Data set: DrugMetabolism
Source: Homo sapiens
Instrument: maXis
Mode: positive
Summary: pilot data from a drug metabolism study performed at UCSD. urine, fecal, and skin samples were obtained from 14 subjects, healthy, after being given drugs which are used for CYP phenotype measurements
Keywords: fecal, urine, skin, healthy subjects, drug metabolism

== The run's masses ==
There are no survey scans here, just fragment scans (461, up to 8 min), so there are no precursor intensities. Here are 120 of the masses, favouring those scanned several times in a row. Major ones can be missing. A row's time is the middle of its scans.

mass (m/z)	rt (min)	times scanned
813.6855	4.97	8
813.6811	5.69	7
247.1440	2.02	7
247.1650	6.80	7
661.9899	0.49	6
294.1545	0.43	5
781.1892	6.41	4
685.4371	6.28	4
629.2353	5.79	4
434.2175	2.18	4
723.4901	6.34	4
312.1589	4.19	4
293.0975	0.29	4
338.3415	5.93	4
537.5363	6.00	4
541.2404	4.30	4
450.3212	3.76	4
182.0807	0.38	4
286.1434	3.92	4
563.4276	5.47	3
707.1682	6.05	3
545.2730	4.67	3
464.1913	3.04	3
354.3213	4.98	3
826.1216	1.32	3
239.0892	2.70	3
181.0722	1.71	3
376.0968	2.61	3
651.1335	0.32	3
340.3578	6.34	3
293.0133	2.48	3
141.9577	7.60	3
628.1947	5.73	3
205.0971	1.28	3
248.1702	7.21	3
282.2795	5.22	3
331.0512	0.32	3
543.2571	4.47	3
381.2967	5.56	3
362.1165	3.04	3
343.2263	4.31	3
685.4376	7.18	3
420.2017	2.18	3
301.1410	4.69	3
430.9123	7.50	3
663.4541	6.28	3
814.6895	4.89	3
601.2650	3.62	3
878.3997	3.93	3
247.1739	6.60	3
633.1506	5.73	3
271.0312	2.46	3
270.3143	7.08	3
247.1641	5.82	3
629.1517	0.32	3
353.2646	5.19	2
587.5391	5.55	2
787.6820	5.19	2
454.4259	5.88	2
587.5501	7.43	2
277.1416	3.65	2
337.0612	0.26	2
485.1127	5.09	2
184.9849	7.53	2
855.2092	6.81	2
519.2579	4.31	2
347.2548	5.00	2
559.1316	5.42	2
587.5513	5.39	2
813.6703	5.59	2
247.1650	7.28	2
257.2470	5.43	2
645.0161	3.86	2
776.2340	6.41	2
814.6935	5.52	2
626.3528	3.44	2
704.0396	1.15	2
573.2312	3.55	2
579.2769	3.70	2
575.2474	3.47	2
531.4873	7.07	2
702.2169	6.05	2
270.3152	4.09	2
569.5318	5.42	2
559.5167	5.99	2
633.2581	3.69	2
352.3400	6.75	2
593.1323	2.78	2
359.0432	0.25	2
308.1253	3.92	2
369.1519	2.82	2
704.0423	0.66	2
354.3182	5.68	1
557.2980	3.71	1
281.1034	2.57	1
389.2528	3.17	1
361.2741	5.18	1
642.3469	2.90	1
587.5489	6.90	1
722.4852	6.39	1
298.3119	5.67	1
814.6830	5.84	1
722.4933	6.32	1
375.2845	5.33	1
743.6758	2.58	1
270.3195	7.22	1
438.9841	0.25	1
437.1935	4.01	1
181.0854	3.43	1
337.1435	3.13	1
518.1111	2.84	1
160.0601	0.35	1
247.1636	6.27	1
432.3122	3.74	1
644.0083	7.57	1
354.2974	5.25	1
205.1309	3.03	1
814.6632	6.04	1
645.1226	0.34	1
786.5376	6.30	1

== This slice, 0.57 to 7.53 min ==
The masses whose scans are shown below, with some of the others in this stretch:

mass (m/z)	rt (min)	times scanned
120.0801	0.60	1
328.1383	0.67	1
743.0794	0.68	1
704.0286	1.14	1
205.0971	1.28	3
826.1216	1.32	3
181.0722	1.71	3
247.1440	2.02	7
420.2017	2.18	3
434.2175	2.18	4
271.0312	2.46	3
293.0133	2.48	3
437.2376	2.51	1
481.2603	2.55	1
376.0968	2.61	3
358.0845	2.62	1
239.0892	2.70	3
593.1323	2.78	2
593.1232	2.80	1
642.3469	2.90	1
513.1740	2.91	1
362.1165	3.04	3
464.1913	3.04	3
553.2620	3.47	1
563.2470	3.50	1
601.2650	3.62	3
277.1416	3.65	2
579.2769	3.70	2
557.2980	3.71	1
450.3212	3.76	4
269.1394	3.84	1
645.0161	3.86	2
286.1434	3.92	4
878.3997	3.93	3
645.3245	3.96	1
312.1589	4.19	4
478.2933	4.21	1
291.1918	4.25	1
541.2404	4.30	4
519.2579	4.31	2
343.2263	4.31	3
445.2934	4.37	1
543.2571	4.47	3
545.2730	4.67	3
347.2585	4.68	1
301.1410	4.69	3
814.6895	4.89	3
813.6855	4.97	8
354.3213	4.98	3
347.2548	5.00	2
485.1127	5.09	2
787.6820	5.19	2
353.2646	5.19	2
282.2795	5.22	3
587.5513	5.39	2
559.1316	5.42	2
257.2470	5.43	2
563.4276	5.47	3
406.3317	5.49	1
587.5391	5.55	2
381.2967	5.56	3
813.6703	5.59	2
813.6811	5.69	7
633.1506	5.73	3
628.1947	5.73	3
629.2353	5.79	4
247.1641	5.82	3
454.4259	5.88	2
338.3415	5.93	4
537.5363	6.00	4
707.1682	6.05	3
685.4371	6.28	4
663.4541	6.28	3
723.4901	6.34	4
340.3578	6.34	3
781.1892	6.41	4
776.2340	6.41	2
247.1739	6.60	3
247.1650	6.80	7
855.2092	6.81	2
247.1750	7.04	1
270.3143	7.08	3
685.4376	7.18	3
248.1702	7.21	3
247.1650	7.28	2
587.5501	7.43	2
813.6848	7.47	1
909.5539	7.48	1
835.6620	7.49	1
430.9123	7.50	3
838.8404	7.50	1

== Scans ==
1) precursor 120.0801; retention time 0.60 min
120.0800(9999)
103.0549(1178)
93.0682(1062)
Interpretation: Best ion formula, uncertain: C8H10N+. May be an in-source fragment. Estimated probability 0.89.
Assigned peaks: 120.0800: C8H10N+ precursor; 103.0549: C8H7+ (loss of NH3); 93.0682: C7H9+ (loss of HCN)

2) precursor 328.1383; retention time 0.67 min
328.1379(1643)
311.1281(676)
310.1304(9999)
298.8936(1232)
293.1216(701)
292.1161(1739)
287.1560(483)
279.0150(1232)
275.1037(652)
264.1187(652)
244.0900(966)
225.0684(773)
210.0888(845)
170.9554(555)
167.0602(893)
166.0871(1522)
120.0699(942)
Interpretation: Best ion formula, uncertain: C15H22NO7+. Estimated probability 0.74.
Assigned peaks: 328.1379: C15H22NO7+ precursor; 310.1304: C15H20NO6+ (loss of H2O); 292.1161: C15H18NO5+ (loss of 2 H2O); 210.0888: C14H12NO+; 166.0871: C9H12NO2+

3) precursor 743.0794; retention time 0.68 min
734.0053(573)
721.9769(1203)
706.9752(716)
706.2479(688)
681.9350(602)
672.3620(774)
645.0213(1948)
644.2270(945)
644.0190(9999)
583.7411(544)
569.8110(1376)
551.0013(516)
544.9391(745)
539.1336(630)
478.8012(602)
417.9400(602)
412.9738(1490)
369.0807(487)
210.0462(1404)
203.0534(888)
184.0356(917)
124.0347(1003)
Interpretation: Ranked ion formulas (unconfirmed): C36H23O18+, score 0.08. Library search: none.

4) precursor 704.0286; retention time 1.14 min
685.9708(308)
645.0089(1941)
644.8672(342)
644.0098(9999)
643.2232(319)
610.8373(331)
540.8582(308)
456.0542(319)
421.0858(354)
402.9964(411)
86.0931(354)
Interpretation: Neutral losses: C2H4O2 to 644.0098. Ranked ion formulas (unconfirmed): C18H21ClF2N3O22+, score 0.99. Top candidate: [M+H]+ of C18H20ClF2N3O22. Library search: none.

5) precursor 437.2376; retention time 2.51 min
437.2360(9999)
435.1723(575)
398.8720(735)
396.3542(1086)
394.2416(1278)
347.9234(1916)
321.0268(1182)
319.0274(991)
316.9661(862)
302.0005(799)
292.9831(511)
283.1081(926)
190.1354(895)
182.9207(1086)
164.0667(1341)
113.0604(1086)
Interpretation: Best ion formula, uncertain: C18H38NaO10+. This ion alone may not settle the call.

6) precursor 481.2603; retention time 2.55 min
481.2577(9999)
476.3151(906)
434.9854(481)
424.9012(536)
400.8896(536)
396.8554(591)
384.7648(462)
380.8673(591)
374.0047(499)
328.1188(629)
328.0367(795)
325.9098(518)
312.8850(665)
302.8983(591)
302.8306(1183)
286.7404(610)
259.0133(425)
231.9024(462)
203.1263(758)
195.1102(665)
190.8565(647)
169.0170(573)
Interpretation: Composition C20H42NaO11+; not identified further. This ion alone may not settle the call.

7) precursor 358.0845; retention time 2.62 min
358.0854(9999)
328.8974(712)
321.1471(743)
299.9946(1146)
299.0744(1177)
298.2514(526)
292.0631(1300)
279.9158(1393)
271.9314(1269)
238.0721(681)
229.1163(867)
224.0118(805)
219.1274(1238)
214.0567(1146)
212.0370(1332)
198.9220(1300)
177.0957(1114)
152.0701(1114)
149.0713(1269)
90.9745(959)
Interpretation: Best ion formula, uncertain: C17H16N3O4S+. A better scan would help confirm this.

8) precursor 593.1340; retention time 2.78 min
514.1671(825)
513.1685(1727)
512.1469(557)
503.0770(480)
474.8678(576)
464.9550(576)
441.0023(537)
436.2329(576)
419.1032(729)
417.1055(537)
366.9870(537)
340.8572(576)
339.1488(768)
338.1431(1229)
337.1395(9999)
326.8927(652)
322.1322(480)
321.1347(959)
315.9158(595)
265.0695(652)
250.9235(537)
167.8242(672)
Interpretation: Best ion formula, uncertain: C25H30NaO13S+. A better scan would help confirm this. Estimated probability 0.68.
Assigned peaks: 513.1685: C25H30NaO10+ (loss of SO3); 419.1032: C17H23O10S+; 366.9870: C12H8NaO12+

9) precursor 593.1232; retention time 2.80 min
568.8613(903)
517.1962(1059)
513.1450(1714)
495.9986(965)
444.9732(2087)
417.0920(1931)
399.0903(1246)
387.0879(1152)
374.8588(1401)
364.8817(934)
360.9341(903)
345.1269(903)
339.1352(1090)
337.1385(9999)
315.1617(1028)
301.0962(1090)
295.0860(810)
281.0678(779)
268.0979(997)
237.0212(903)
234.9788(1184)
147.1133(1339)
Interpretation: Best ion formula, uncertain: C25H30NaO13S+. A better scan would help confirm this. Estimated probability 0.62.
Assigned peaks: 513.1450: C23H29O11S+ (loss of C2HNaO2); 295.0860: C11H19O7S+

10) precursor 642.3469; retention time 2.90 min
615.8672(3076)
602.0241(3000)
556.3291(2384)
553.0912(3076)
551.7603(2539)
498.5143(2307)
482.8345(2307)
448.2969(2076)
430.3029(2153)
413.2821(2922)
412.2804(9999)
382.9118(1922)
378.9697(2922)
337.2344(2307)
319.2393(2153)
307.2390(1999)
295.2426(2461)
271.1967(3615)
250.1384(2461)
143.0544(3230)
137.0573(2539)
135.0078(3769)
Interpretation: Composition C32H52NO12+; not identified further. A better scan would help confirm this.

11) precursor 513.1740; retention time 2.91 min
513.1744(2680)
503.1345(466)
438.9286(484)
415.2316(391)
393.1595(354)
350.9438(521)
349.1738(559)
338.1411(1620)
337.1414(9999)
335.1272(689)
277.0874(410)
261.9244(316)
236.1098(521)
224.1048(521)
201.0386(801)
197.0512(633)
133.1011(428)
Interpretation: Best ion formula, uncertain: C25H30NaO10+. A better scan would help confirm this. Estimated probability 0.71.
Assigned peaks: 513.1744: C25H30NaO10+ precursor; 349.1738: C21H26NaO3+; 201.0386: C8H9O6+; 133.1011: C10H13+

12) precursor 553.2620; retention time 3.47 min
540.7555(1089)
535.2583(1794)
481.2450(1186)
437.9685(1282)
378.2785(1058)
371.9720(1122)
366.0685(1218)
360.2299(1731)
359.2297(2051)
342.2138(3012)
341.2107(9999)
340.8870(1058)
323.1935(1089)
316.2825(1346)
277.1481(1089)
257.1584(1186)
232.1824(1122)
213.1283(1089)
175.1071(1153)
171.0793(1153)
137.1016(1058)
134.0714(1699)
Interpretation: Best ion formula, uncertain: C28H41O11+. This ion alone may not settle the call. Estimated probability 0.73.
Assigned peaks: 481.2450: C25H37O9+ (loss of C3H4O2); 341.2107: C22H29O3+; 213.1283: C15H17O+; 171.0793: C12H11O+

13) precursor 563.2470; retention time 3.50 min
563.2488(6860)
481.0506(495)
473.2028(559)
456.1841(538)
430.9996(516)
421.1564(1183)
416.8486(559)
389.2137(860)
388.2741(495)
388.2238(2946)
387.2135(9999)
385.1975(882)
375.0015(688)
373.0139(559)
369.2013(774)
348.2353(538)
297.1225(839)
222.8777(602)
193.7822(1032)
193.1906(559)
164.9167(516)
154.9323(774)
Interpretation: Best ion formula, uncertain: C27H40NaO11+. Estimated probability 0.53.
Assigned peaks: 563.2488: C27H40NaO11+ precursor; 473.2028: C22H33O11+ (loss of C5H7Na); 387.2135: C21H32NaO5+

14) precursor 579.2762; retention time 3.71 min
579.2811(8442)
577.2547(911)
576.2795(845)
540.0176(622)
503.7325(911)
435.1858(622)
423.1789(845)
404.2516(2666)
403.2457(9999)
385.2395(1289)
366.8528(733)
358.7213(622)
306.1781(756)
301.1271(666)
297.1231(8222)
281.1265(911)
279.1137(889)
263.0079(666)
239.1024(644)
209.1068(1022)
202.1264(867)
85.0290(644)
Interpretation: Best ion formula, uncertain: C28H44NaO11+. This ion alone may not settle the call. Estimated probability 0.85.
Assigned peaks: 579.2811: C28H44NaO11+ precursor; 239.1024: C14H16NaO2+; 85.0290: C4H5O2+

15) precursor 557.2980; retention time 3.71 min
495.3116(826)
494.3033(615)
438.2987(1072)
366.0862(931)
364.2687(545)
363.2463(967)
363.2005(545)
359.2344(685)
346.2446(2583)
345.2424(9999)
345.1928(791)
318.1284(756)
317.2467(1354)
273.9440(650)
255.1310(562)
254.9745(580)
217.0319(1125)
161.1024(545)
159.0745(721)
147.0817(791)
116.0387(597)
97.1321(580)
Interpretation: Best ion formula, uncertain: C28H45O11+. A better scan would help confirm this. Estimated probability 0.89.
Assigned peaks: 363.2005: C17H31O8+; 359.2344: C26H31O+; 345.2424: C22H33O3+; 345.1928: C17H29O7+; 317.2467: C21H33O2+; 217.0319: C8H9O7+

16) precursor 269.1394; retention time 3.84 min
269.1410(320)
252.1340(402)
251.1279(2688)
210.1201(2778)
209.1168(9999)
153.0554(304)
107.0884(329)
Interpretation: Tentatively CCCCCc1oc(CCC(=O)O)c(C(=O)O)c1C (C14H20O5, [M+H]+). Estimated probability 0.63.
Structure candidates for C14H20O5 [M+H]+, most likely first: CCCCCc1oc(CCC(=O)O)c(C(=O)O)c1C, p=63%; not listed, p=37%
Assigned peaks: 251.1279: C14H19O4+ (loss of H2O); 209.1168: C12H17O3+ (loss of C2H4O2)

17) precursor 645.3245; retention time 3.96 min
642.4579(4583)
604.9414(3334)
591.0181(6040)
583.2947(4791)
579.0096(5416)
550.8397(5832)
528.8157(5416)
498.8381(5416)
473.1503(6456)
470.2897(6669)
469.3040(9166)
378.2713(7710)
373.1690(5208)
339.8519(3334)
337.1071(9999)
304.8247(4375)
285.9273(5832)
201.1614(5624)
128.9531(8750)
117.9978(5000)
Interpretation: Best ion formula, uncertain: C33H50NaO11+. A better scan would help confirm this.

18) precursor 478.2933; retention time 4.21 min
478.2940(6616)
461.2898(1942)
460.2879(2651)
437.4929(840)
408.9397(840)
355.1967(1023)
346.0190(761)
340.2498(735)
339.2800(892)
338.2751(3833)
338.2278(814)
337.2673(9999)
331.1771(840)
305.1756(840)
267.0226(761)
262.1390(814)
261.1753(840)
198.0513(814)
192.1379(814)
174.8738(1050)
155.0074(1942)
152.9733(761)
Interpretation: Likely formula C23H44NO7P ([M+H]+, ion C23H45NO7P+). Estimated probability 0.93. Class: Glycerophospholipids.
Assigned peaks: 478.2940: C23H45NO7P+ precursor; 340.2498: C19H34NO4+; 198.0513: C5H13NO5P+; 192.1379: C12H18NO+

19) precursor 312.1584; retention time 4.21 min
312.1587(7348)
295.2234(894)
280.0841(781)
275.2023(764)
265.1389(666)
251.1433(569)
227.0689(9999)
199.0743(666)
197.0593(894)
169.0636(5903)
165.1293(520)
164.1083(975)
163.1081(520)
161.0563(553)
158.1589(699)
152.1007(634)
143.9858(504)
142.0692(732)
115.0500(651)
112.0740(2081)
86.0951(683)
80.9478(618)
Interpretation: Likely formula C19H21NO3 ([M+H]+, ion C19H22NO3+). A better scan would help confirm this. Estimated probability 0.88.
Structure candidates for C19H21NO3 [M+H]+, most likely first: Piperettine, O=C(C=CC=CC=Cc1ccc2c(c1)OCO2)N1CCCCC1, p=40%; not listed, p=60%
Assigned peaks: 312.1587: C19H22NO3+ precursor; 251.1433: C18H19O+ (loss of CH3NO2); 227.0689: C14H11O3+ (loss of C5H11N); 199.0743: C13H11O2+; 197.0593: C13H9O2+; 169.0636: C12H9O+; 112.0740: C6H10NO+; 86.0951: C5H12N+

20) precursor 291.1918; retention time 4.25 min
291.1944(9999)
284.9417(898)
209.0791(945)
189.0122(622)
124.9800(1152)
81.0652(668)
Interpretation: Best ion formula, uncertain: C18H27O3+. A better scan would help confirm this.

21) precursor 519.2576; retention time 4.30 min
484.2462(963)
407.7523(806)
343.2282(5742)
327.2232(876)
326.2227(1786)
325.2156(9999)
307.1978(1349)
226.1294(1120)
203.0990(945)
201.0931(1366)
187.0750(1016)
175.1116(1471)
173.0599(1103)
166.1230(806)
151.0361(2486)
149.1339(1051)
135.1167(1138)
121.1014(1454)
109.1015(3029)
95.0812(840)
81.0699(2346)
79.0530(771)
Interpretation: Best ion formula, uncertain: C28H39O9+. Estimated probability 0.57.
Assigned peaks: 343.2282: C22H31O3+; 325.2156: C22H29O2+; 187.0750: C12H11O2+; 175.1116: C12H15O+; 173.0599: C11H9O2+; 135.1167: C10H15+; 121.1014: C9H13+; 109.1015: C8H13+; 81.0699: C6H9+; 79.0530: C6H7+

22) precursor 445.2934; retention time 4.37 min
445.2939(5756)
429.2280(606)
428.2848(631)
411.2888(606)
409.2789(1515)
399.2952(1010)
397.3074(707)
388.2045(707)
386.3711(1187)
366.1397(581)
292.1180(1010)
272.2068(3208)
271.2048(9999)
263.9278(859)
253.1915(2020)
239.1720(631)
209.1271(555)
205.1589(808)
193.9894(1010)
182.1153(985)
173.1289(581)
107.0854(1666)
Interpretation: Best ion formula, uncertain: C27H41O5+. Estimated probability 0.53.
Assigned peaks: 445.2939: C27H41O5+ precursor; 271.2048: C19H27O+; 253.1915: C19H25+; 205.1589: C14H21O+; 107.0854: C8H11+

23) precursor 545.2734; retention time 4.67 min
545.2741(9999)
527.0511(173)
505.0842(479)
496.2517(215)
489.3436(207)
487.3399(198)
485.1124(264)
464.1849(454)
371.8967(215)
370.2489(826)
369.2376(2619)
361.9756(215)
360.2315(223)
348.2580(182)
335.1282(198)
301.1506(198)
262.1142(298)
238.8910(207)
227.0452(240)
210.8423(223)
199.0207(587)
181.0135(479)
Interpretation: Likely formula C28H42O9 ([M+Na]+, ion C28H42NaO9+). A better scan would help confirm this. Estimated probability 0.73.
Assigned peaks: 545.2741: C28H42NaO9+ precursor; 369.2376: C22H34NaO3+; 335.1282: C12H24NaO9+; 301.1506: C11H25O9+; 181.0135: C8H5O5+

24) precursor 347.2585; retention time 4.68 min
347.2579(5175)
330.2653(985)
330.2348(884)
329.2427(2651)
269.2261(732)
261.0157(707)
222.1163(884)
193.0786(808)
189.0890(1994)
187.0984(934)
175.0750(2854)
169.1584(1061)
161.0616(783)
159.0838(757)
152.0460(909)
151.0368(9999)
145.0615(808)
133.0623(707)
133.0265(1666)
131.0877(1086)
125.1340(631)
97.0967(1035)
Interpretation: Tentatively Ginkgolic acid, CCCCCCC=CCCCCCCCc1cccc(O)c1C(=O)O or a related isomer (C22H34O3, [M+H]+). Estimated probability 0.56.
Structure candidates for C22H34O3 [M+H]+, most likely first: Ginkgolic acid, CCCCCCC=CCCCCCCCc1cccc(O)c1C(=O)O, p=13%; CCCCCCCC=CCCCCCCc1cccc(O)c1C(=O)O (in silico), p=4%; not listed, p=83%
Assigned peaks: 347.2579: C22H35O3+ precursor; 329.2427: C22H33O2+ (loss of H2O); 269.2261: C20H29+ (loss of C2H6O3); 189.0890: C12H13O2+; 175.0750: C11H11O2+; 169.1584: C11H21O+; 151.0368: C8H7O3+; 133.0265: C8H5O2+

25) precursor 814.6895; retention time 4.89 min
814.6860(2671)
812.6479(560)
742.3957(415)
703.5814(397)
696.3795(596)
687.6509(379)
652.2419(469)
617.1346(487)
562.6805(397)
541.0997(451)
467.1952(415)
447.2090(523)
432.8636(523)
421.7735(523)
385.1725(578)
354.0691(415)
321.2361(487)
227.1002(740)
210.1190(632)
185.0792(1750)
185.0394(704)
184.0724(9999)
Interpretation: A weak lead: SM 42:2;O2, C47H93N2O6P, [M+H]+. The selected precursor is its M+1 isotope peak. Estimated probability 0.68.

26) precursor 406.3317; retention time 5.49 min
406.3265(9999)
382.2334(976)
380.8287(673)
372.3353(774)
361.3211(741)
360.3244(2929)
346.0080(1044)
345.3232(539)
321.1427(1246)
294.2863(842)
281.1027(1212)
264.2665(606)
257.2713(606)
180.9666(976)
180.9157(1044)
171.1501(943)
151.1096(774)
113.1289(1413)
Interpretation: Best ion formula, uncertain: C25H44NO3+.

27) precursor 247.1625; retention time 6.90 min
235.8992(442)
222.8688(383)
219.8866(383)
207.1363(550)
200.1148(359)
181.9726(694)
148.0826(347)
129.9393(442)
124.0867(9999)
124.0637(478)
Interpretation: Possibly a dimer of the ion at 124.0867. Ranked ion formulas (unconfirmed): C11H23N2O4+, score 0.13. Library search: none.

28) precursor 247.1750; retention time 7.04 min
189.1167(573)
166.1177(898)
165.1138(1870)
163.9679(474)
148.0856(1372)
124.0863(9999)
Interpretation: Ranked ion formulas (unconfirmed): C10H23N4O3+, score 0.23. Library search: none.

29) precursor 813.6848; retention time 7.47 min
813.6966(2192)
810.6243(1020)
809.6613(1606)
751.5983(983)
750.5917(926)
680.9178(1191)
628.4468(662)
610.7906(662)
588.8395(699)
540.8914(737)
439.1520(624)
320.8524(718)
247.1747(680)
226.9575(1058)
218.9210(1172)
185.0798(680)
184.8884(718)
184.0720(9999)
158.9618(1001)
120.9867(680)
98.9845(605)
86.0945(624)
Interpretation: Level 3: SM 42:2;O2 | C47H93N2O6P | [M+H]+. Only the total of carbons and double bonds is known.
Assigned peaks: 184.0720: C5H15NO4P+; 98.9845: H4O4P+; 86.0945: C5H12N+

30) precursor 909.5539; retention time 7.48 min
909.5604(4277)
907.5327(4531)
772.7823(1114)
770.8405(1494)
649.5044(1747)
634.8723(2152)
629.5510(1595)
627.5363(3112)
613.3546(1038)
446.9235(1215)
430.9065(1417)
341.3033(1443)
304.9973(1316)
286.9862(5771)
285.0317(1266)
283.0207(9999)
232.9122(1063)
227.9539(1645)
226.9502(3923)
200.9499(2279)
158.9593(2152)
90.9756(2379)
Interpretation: Best ion formula, uncertain: C47H83NaO13P+. A better scan would help confirm this.

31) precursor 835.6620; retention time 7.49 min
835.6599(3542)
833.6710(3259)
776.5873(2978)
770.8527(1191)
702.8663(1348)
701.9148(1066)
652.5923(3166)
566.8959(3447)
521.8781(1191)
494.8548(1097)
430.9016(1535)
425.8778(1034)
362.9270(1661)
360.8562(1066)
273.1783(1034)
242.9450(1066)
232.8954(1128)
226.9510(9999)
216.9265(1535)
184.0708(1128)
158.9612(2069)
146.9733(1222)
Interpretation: Appears at about the same time as scan 29, and the two masses fit one molecule, C47H93N2O6P, as [M+H]+ there and [M+Na]+ here. That would make the ion C47H93N2NaO6P+.

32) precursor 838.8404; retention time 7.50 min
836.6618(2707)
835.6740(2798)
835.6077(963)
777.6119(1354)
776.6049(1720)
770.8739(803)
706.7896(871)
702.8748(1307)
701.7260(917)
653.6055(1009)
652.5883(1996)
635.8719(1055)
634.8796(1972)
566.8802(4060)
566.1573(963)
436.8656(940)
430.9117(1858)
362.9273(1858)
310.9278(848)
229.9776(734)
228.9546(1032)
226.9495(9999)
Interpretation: Reads as salt cluster ion. A better scan would help confirm this. Estimated probability 0.69.

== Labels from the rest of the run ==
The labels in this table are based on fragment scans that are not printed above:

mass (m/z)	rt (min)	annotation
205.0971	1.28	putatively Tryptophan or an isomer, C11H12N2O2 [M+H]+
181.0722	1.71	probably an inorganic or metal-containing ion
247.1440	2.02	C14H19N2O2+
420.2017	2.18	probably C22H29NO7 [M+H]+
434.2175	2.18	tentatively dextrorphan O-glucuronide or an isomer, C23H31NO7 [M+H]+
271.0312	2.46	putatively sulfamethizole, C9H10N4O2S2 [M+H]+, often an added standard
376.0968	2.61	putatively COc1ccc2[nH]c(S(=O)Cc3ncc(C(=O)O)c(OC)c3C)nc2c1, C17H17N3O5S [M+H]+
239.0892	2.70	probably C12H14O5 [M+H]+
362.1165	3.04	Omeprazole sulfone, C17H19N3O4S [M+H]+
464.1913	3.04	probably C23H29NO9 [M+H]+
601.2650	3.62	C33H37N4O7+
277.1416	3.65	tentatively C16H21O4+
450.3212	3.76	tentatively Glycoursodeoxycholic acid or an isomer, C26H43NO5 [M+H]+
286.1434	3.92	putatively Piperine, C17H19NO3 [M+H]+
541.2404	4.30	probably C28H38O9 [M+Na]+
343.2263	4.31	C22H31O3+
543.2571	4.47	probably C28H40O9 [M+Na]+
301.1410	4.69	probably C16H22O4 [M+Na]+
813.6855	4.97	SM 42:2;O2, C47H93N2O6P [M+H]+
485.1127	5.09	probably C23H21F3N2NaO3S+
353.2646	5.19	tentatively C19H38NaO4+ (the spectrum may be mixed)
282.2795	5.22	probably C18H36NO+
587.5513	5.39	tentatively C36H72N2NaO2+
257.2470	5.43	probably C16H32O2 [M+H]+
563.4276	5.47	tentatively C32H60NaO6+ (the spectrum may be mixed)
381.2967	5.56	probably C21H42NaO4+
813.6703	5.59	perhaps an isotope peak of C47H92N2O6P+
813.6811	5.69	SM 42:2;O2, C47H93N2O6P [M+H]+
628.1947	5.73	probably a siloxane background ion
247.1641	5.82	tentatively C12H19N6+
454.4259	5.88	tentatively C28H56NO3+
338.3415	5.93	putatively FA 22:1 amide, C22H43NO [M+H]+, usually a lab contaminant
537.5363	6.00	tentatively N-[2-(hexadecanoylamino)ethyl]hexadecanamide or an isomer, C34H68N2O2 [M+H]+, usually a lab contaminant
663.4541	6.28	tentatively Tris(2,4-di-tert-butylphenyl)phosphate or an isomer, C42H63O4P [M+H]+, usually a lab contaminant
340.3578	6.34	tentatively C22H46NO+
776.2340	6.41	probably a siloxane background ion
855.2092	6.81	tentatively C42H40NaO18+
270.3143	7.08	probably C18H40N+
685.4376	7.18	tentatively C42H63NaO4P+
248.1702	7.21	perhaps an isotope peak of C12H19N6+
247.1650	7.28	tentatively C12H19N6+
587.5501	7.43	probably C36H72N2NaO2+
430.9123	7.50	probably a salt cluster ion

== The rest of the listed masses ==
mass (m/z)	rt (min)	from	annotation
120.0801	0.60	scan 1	tentatively C8H10N+
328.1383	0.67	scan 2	tentatively C15H22NO7+
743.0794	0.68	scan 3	not assigned
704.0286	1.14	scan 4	not assigned
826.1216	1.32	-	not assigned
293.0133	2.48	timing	probably [M+Na]+ of the molecule that gives 271.0312 (putatively sulfamethizole), often an added standard
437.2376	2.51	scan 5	tentatively C18H38NaO10+
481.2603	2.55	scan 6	probably C20H42NaO11+
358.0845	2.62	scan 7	tentatively C17H16N3O4S+
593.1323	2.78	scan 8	tentatively C25H30NaO13S+
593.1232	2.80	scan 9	tentatively C25H30NaO13S+
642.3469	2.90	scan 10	probably C32H52NO12+
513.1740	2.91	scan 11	tentatively C25H30NaO10+
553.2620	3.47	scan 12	tentatively C28H41O11+
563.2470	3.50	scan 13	tentatively C27H40NaO11+
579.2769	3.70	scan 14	tentatively C28H44NaO11+
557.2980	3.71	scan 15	tentatively C28H45O11+
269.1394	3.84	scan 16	tentatively CCCCCc1oc(CCC(=O)O)c(C(=O)O)c1C, C14H20O5 [M+H]+
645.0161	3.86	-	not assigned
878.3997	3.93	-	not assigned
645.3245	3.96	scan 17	tentatively C33H50NaO11+
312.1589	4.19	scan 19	probably C19H21NO3 [M+H]+
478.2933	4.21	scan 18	probably C23H44NO7P [M+H]+
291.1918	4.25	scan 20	tentatively C18H27O3+
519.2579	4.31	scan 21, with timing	probably [M+H]+ of the molecule that gives 541.2404 (C28H38O9)
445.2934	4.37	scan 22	tentatively C27H41O5+
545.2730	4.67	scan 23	probably C28H42O9 [M+Na]+
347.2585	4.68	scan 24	tentatively Ginkgolic acid or an isomer, C22H34O3 [M+H]+
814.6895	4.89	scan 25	perhaps an isotope peak of C47H94N2O6P+
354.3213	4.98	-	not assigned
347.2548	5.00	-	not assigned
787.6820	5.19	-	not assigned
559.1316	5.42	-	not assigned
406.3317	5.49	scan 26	tentatively C25H44NO3+
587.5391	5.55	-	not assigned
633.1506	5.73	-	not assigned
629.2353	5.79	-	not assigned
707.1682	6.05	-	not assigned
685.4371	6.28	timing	probably [M+Na]+ of the molecule that gives 663.4541 (tentatively Tris(2,4-di-tert-butylphenyl)phosphate or an isomer), usually a lab contaminant
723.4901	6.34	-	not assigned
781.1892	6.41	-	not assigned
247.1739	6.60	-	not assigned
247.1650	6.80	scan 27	not assigned
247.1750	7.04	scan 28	not assigned
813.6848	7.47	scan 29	SM 42:2;O2, C47H93N2O6P [M+H]+
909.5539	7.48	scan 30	tentatively C47H83NaO13P+
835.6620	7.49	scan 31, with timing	probably [M+Na]+ of the molecule that gives 813.6848 (SM 42:2;O2)
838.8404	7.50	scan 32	probably a salt cluster ion

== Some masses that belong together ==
- At 2.46 min, 2 masses probably come from one molecule, putatively sulfamethizole (C9H10N4O2S2), often an added standard: 271.0312 [M+H]+ and 293.0133 [M+Na]+.
- At 4.30 min, 2 masses probably come from one molecule, C28H38O9: 541.2404 [M+Na]+ and 519.2579 [M+H]+.
- At 6.28 min, 2 masses probably come from one molecule, tentatively Tris(2,4-di-tert-butylphenyl)phosphate or an isomer (C42H63O4P), usually a lab contaminant: 663.4541 [M+H]+ and 685.4371 [M+Na]+.
- At 7.47 min, 2 masses probably come from one molecule, SM 42:2;O2 (C47H93N2O6P): 813.6848 [M+H]+ and 835.6620 [M+Na]+.